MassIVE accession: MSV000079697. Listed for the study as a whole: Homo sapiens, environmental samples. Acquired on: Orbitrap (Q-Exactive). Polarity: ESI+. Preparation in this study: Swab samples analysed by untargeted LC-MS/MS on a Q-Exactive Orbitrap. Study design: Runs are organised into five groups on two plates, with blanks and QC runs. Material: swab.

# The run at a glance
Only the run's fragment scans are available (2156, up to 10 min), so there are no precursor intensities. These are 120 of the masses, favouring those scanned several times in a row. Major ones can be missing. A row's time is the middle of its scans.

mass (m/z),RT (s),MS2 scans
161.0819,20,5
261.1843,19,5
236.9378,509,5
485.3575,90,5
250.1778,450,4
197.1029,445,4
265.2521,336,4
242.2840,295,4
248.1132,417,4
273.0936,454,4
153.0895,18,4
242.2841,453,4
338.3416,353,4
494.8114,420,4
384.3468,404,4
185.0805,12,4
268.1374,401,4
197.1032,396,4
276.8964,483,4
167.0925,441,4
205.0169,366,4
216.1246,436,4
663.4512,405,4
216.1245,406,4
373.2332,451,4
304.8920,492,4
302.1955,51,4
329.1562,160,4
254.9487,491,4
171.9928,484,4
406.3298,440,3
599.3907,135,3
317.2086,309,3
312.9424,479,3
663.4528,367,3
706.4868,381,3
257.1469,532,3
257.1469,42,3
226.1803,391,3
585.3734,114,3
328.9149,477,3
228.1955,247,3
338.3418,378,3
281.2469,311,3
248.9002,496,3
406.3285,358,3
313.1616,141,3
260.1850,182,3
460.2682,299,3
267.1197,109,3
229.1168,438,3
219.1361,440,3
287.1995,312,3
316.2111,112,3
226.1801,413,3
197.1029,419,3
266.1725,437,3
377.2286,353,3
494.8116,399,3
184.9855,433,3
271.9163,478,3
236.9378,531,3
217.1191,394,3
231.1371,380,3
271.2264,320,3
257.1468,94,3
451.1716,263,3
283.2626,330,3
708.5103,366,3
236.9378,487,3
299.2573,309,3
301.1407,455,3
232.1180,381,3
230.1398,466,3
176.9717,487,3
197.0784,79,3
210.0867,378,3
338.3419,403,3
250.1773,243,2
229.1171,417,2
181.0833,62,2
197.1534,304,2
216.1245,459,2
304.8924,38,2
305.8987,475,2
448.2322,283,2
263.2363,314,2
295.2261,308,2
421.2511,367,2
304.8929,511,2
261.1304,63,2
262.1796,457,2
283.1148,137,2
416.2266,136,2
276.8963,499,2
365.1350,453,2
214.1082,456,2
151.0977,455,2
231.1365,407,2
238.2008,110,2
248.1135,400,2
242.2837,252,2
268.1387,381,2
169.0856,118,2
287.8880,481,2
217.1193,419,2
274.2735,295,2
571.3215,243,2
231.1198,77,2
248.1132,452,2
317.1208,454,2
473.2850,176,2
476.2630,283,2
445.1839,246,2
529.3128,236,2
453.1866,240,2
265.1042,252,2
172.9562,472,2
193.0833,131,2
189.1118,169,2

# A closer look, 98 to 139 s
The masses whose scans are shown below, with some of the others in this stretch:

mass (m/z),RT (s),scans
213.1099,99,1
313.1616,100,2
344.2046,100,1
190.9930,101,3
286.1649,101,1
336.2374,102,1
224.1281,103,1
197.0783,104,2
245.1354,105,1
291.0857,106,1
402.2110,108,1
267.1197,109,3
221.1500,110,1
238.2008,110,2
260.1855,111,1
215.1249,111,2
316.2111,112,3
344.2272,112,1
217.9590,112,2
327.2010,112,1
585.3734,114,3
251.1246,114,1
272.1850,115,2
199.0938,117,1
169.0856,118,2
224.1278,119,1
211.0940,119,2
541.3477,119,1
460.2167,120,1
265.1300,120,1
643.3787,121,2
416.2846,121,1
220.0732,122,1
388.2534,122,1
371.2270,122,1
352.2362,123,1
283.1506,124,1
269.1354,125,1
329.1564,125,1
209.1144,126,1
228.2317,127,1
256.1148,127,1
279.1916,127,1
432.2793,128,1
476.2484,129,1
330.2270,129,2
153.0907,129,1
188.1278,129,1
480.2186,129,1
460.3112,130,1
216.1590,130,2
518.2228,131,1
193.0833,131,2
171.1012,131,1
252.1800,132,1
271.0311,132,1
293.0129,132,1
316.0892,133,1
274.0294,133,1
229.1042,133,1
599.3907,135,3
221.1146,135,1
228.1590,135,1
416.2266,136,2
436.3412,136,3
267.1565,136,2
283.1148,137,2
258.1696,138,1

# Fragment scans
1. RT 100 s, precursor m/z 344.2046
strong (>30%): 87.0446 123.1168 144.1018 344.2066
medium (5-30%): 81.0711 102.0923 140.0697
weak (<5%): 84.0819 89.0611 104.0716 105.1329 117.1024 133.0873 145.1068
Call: Best ion formula, uncertain: C17H30NO6+.
Peaks: 344.2066: C17H30NO6+ (precursor); 144.1018: C7H14NO2+; 123.1168: C9H15+; 104.0716: C4H10NO2+; 102.0923: C5H12NO+; 87.0446: C4H7O2+
Possible structures for C17H29NO6 [M+H]+ (probability): CC(=O)OCCN1C(C)(C)CC(OC(=O)CCC(=O)O)CC1(C)C (in silico): 13%; other: 87%

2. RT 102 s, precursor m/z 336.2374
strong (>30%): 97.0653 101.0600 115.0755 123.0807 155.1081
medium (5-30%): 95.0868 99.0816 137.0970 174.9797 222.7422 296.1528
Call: Composition C16H34NO6+; not identified further.
Peaks: 137.0970: C9H13O+; 123.0807: C8H11O+; 115.0755: C6H11O2+; 101.0600: C5H9O2+; 99.0816: C6H11O+; 97.0653: C6H9O+

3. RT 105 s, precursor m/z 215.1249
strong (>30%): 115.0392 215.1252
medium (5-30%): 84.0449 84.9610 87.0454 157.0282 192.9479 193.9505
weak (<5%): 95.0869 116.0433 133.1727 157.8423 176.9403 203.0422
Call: Unassigned.

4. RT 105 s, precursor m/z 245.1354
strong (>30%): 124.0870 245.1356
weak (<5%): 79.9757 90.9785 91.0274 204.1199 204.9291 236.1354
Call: Ion C10H22NaO5+, likely [M+Na]+ of C10H22O5; structure open. Likely class: Organooxygen compounds. This ion alone may not settle the call.

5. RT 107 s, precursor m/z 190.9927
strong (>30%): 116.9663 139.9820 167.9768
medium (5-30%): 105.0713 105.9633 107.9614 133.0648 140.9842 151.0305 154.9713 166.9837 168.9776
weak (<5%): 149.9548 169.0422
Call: Likely inorganic or metal-containing ion.

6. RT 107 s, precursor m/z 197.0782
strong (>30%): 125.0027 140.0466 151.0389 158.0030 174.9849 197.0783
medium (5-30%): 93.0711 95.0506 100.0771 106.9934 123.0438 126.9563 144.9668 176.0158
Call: Best ion formula, uncertain: C8H14NaO4+. Much of the strong signal is not assigned to this ion.

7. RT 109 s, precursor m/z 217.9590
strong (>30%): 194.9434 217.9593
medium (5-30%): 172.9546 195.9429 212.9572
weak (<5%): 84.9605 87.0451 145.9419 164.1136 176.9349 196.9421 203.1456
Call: Likely inorganic or metal-containing ion.

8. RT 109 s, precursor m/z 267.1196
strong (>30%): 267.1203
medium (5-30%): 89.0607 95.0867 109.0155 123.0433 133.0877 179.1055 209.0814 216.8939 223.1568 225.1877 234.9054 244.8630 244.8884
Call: Best ion formula, uncertain: C12H20NaO5+. This scan alone may not settle the call.

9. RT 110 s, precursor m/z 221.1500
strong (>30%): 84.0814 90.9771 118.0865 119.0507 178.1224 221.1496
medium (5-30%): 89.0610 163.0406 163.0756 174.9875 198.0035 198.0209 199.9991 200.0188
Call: Fragments with one fitting formula: 118.0865 C5H12NO2+, 84.0814 C5H10N+. Possible markers: 84.0814 (lysine or pipecolate immonium).

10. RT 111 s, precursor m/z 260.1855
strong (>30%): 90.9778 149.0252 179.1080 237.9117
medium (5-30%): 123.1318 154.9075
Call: Composition C13H26NO4+; not identified further. This scan alone may not settle the call. Much of the strong signal is not assigned to this ion.

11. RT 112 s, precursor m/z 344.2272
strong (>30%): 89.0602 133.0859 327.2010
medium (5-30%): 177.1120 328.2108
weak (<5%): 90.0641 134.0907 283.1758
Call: [M+NH4]+ of C14H30O8: heptaethylene glycol, OCCOCCOCCOCCOCCOCCOCCO.
Peaks: 327.2010: C14H31O8+ (loss of NH3); 177.1120: C8H17O4+; 133.0859: C6H13O3+; 89.0602: C4H9O2+
Possible structures for C14H30O8 [M+NH4]+ (probability): heptaethylene glycol, OCCOCCOCCOCCOCCOCCOCCO: 96%; other: 4%

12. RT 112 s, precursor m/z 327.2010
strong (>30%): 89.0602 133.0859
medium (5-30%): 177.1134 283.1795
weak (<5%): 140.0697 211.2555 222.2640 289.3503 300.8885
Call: Elutes with scan 11, and the two masses fit one molecule, C14H30O8, as [M+NH4]+ there and [M+H]+ here. [M+H]+ of C14H30O8; best candidate, uncertain: heptaethylene glycol, OCCOCCOCCOCCOCCOCCOCCO.
Peaks: 177.1134: C8H17O4+; 133.0859: C6H13O3+; 89.0602: C4H9O2+
Possible structures for C14H30O8 [M+H]+ (probability): heptaethylene glycol, OCCOCCOCCOCCOCCOCCOCCO: 66%; other: 34%

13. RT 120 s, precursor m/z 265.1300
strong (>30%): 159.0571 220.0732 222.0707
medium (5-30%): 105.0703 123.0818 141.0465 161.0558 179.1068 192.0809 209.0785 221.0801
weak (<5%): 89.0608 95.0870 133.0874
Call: Mass differences fit C2H7N to 220.0732. Fragments with one fitting formula: 105.0703 C8H9+.

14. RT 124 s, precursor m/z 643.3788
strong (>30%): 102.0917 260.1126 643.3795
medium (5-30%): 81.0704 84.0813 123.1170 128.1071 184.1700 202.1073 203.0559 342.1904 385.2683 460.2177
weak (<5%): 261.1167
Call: Fragments with one fitting formula: 128.1071 C7H14NO+, 123.1170 C9H15+, 102.0917 C5H12NO+, 84.0813 C5H10N+, 81.0704 C6H9+.

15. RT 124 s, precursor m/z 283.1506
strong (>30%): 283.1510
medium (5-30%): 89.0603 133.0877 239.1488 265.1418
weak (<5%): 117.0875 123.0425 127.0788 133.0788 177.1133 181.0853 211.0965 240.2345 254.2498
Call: Best ion formula, uncertain: C13H24NaO5+. This scan alone may not settle the call.

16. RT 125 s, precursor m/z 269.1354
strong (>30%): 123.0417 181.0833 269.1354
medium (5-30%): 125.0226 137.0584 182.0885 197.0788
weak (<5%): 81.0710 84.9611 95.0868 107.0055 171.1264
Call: Best ion formula, uncertain: C12H22NaO5+.
Peaks: 269.1354: C12H22NaO5+ (precursor); 197.0788: C8H14NaO4+ (loss of C4H8O); 181.0833: C8H14NaO3+ (loss of C4H8O2); 137.0584: C6H10NaO2+; 123.0417: C5H8NaO2+

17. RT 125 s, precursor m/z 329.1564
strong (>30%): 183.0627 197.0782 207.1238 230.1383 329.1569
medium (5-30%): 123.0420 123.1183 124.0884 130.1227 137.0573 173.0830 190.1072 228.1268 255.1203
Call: Not annotated.

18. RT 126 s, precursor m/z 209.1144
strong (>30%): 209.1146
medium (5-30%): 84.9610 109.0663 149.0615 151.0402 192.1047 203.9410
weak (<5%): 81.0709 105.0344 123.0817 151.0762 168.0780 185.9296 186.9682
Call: Composition C10H18NaO3+; not identified further.

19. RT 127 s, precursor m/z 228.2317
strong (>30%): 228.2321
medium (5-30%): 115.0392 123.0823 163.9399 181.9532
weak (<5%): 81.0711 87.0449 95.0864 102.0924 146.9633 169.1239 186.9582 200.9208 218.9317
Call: Composition C14H30NO+; not identified further. This scan alone may not settle the call.

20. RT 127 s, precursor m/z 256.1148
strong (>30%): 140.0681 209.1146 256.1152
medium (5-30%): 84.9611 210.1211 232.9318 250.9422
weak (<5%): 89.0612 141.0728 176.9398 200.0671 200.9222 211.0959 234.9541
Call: Best ion formula, uncertain: C10H19NNaO5+. This ion alone may not settle the call.
Peaks: 256.1152: C10H19NNaO5+ (precursor); 140.0681: C5H11NNaO2+

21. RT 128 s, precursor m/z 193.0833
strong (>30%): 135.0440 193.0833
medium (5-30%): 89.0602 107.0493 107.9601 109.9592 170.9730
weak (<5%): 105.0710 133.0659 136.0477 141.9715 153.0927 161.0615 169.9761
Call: Composition C9H14NaO3+; not identified further. This ion alone may not settle the call.

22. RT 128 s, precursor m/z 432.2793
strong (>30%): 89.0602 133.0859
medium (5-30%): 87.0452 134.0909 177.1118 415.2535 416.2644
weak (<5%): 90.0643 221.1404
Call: Likely Nonaethylene glycol, OCCOCCOCCOCCOCCOCCOCCOCCOCCO (C18H38O10, [M+NH4]+).
Peaks: 415.2535: C18H39O10+ (loss of NH3); 177.1118: C8H17O4+; 133.0859: C6H13O3+; 89.0602: C4H9O2+; 87.0452: C4H7O2+
Possible structures for C18H38O10 [M+NH4]+ (probability): Nonaethylene glycol, OCCOCCOCCOCCOCCOCCOCCOCCOCCO: 88%; other: 12%

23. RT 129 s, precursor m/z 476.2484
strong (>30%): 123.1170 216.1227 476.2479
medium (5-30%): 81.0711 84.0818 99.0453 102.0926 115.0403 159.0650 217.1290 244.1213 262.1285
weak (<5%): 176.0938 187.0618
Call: Composition C22H38NO10+; not identified further. This scan alone may not settle the call.
Peaks: 476.2479: C22H38NO10+ (precursor); 262.1285: C11H20NO6+; 216.1227: C10H18NO4+; 159.0650: C7H11O4+; 123.1170: C9H15+

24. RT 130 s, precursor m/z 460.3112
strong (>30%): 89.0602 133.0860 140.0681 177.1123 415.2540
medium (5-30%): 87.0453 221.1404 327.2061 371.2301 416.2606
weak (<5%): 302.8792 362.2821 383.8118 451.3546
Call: [M+NH4]+ of C20H42O10; best candidate, uncertain: PEG-10EO, CCOCCOCCOCCOCCOCCOCCOCCOCCOCCO. Likely class: Organooxygen compounds.
Peaks: 415.2540: C18H39O10+ (loss of C2H7N); 177.1123: C8H17O4+; 133.0860: C6H13O3+; 89.0602: C4H9O2+
Possible structures for C20H42O10 [M+NH4]+ (probability): PEG-10EO, CCOCCOCCOCCOCCOCCOCCOCCOCCOCCO: 53%; other: 47%

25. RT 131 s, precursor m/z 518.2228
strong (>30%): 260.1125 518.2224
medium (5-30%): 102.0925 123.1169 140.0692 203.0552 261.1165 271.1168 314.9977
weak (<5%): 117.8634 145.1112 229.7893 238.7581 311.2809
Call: Likely siloxane background ion. This scan alone may not settle the call.

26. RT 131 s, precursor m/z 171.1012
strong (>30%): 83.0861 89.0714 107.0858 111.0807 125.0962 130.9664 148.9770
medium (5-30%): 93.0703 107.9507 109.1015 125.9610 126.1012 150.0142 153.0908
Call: Ion C9H15O3+, likely [M+H]+ of C9H14O3; structure open.
Peaks: 153.0908: C9H13O2+ (loss of H2O); 125.0962: C8H13O+ (loss of CH2O2); 111.0807: C7H11O+ (loss of C2H4O2); 109.1015: C8H13+ (loss of CH2O3); 107.0858: C8H11+ (loss of CH2O2 + H2O); 93.0703: C7H9+ (loss of C2H6O3); 83.0861: C6H11+ (loss of C3H4O3)

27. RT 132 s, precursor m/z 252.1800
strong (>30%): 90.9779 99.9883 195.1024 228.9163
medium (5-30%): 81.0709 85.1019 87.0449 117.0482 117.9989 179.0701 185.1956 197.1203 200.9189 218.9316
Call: Best ion formula, uncertain: C11H26NO5+. This ion alone may not settle the call. Much of the strong signal is not assigned to this ion.

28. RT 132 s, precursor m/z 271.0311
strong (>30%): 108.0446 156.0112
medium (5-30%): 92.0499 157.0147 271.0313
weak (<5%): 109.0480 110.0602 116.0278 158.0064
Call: C9H10N4O2S2, seen as [M+H]+. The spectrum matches sulfamethizole, Cc1nnc(NS(=O)(=O)c2ccc(N)cc2)s1 (MSI level 2).
Peaks: 271.0313: C9H11N4O2S2+ (precursor); 156.0112: C6H6NO2S+; 116.0278: C3H6N3S+; 108.0446: C6H6NO+; 92.0499: C6H6N+

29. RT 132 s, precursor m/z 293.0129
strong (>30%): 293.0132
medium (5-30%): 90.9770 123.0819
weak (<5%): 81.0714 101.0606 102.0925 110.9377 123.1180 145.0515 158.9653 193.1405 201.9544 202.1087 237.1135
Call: Appears at about the same time as scan 28, and together they fit one molecule, C9H10N4O2S2, as [M+H]+ there and [M+Na]+ here. The ion is then C9H10N4NaO2S2+.

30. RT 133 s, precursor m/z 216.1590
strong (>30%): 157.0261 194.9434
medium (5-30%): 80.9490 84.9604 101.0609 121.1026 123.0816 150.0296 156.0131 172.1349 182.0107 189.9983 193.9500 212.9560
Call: Best ion formula, uncertain: C11H22NO3+. This scan alone may not settle the call. Much of the strong signal is not assigned to this ion.

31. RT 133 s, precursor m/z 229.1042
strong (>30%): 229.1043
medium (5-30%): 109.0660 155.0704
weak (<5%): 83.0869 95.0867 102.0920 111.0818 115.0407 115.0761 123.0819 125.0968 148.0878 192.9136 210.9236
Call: Fragments with one fitting formula: 155.0704 C8H11O3+, 115.0761 C6H11O2+.

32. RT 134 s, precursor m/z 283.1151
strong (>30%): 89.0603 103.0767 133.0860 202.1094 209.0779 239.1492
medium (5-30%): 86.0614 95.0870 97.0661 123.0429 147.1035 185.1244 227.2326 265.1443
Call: Best ion formula, uncertain: C12H20NaO6+. This scan alone may not settle the call.

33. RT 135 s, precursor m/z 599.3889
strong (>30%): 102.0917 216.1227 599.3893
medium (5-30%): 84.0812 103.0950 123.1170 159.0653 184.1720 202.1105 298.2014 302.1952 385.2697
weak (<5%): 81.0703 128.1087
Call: Fragments with one fitting formula: 123.1170 C9H15+, 102.0917 C5H12NO+, 84.0812 C5H10N+.

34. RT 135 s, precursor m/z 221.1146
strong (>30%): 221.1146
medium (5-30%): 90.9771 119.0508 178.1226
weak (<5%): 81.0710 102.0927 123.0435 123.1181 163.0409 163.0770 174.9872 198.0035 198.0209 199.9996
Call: Best ion formula, uncertain: C11H18NaO3+. This ion alone may not settle the call.

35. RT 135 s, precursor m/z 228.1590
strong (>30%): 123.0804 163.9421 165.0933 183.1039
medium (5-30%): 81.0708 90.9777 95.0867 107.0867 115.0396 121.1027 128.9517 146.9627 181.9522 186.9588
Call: Composition C12H22NO3+; not identified further. This scan alone may not settle the call.

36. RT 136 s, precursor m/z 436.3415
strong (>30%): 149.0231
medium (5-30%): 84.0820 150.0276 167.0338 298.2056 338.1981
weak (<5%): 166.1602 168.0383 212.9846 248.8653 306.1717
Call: Ion C26H46NO4+, likely [M+NH4]+ of C26H42O4; structure open. This scan alone may not settle the call.
Peaks: 167.0338: C8H7O4+; 166.1602: C11H20N+; 149.0231: C8H5O3+
Possible structures for C26H42O4 [M+NH4]+ (probability): Dinonyl phthalate, CCCCCCCCCOC(=O)c1ccccc1C(=O)OCCCCCCCCC: 10%; Octyl decyl phthalate, CCCCCCCCCCOC(=O)c1ccccc1C(=O)OCCCCCCCC: 5%; 1-O-heptyl 2-O-undecyl benzene-1,2-dicarboxylate, CCCCCCCCCCCOC(=O)c1ccccc1C(=O)OCCCCCCC: 3%; bis(2-ethylheptyl) benzene-1,2-dicarboxylate, CCCCCC(CC)COC(=O)c1ccccc1C(=O)OCC(CC)CCCCC: 3%; other: 79%

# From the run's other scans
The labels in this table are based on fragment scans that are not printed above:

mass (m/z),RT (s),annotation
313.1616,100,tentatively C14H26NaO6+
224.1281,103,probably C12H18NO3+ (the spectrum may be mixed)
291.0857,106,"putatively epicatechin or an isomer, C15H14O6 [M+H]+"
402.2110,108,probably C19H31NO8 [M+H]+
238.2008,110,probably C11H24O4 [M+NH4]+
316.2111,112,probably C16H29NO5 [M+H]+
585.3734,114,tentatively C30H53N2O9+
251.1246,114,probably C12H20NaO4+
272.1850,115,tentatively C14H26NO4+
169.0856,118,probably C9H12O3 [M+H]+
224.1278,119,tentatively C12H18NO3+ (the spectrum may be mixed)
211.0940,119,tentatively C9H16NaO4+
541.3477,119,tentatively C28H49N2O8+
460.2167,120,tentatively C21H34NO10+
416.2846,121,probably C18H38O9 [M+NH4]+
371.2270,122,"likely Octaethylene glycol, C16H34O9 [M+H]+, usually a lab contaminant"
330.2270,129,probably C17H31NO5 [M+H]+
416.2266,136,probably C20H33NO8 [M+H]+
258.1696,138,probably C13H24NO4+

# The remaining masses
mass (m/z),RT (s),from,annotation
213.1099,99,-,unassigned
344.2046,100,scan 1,tentatively C17H30NO6+
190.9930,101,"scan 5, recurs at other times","probably an inorganic or metal-containing ion (perhaps background, or a peak's tail)"
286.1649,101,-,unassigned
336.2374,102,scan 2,C16H34NO6+
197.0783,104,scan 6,tentatively C8H14NaO4+ (the spectrum may be mixed)
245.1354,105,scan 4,probably C10H22O5 [M+Na]+
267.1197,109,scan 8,tentatively C12H20NaO5+
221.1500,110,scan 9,unassigned
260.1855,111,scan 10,probably C13H26NO4+ (the spectrum may be mixed)
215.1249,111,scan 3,unassigned
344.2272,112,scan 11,"heptaethylene glycol, C14H30O8 [M+NH4]+, usually a lab contaminant"
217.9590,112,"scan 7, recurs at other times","probably an inorganic or metal-containing ion (perhaps background, or a peak's tail)"
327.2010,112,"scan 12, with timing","probably [M+H]+ of the molecule that gives 344.2272 (heptaethylene glycol), usually a lab contaminant"
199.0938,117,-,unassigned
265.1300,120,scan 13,unassigned
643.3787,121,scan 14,unassigned
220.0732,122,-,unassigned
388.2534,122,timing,"probably [M+NH4]+ of the molecule that gives 371.2270 (likely Octaethylene glycol), usually a lab contaminant"
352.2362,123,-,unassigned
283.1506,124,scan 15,tentatively C13H24NaO5+
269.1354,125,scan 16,tentatively C12H22NaO5+
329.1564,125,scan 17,unassigned
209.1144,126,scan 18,probably C10H18NaO3+
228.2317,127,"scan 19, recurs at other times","probably C14H30NO+ (perhaps background, or a peak's tail)"
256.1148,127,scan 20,tentatively C10H19NNaO5+
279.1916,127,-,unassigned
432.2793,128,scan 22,"likely Nonaethylene glycol, C18H38O10 [M+NH4]+, usually a lab contaminant"
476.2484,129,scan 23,probably C22H38NO10+
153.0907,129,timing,probably [M+H-H2O]+ of the molecule that gives 171.1012 (C9H14O3)
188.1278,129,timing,probably [M+NH4]+ of the molecule that gives 171.1012 (C9H14O3)
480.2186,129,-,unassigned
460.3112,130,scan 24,"tentatively PEG-10EO, C20H42O10 [M+NH4]+, usually a lab contaminant"
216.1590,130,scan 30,tentatively C11H22NO3+ (the spectrum may be mixed)
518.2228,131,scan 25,probably a siloxane background ion
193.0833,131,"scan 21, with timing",probably [M+Na]+ of the molecule that gives 171.1012 (C9H14O3)
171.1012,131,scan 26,probably C9H14O3 [M+H]+
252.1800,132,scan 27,tentatively C11H26NO5+ (the spectrum may be mixed)
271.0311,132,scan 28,"putatively sulfamethizole, C9H10N4O2S2 [M+H]+, often an added standard"
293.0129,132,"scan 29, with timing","probably [M+Na]+ of the molecule that gives 271.0311 (putatively sulfamethizole), often an added standard"
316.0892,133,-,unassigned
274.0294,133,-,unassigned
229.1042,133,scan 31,unassigned
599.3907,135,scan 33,unassigned
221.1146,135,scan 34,tentatively C11H18NaO3+
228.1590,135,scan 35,probably C12H22NO3+
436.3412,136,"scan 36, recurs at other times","probably C26H42O4 [M+NH4]+ (perhaps background, or a peak's tail)"
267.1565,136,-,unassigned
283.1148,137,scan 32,tentatively C12H20NaO6+

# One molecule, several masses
- At 112 s, 2 masses probably come from one molecule, heptaethylene glycol (C14H30O8), usually a lab contaminant: 344.2272 [M+NH4]+ and 327.2010 [M+H]+.
- At 122 s, 2 masses probably come from one molecule, likely Octaethylene glycol (C16H34O9), usually a lab contaminant: 371.2270 [M+H]+ and 388.2534 [M+NH4]+.
- At 131 s, 4 masses probably come from one molecule, C9H14O3: 171.1012 [M+H]+, 193.0833 [M+Na]+, 188.1278 [M+NH4]+ and 153.0907 [M+H-H2O]+.
- At 132 s, 2 masses probably come from one molecule, putatively sulfamethizole (C9H10N4O2S2), often an added standard: 271.0311 [M+H]+ and 293.0129 [M+Na]+.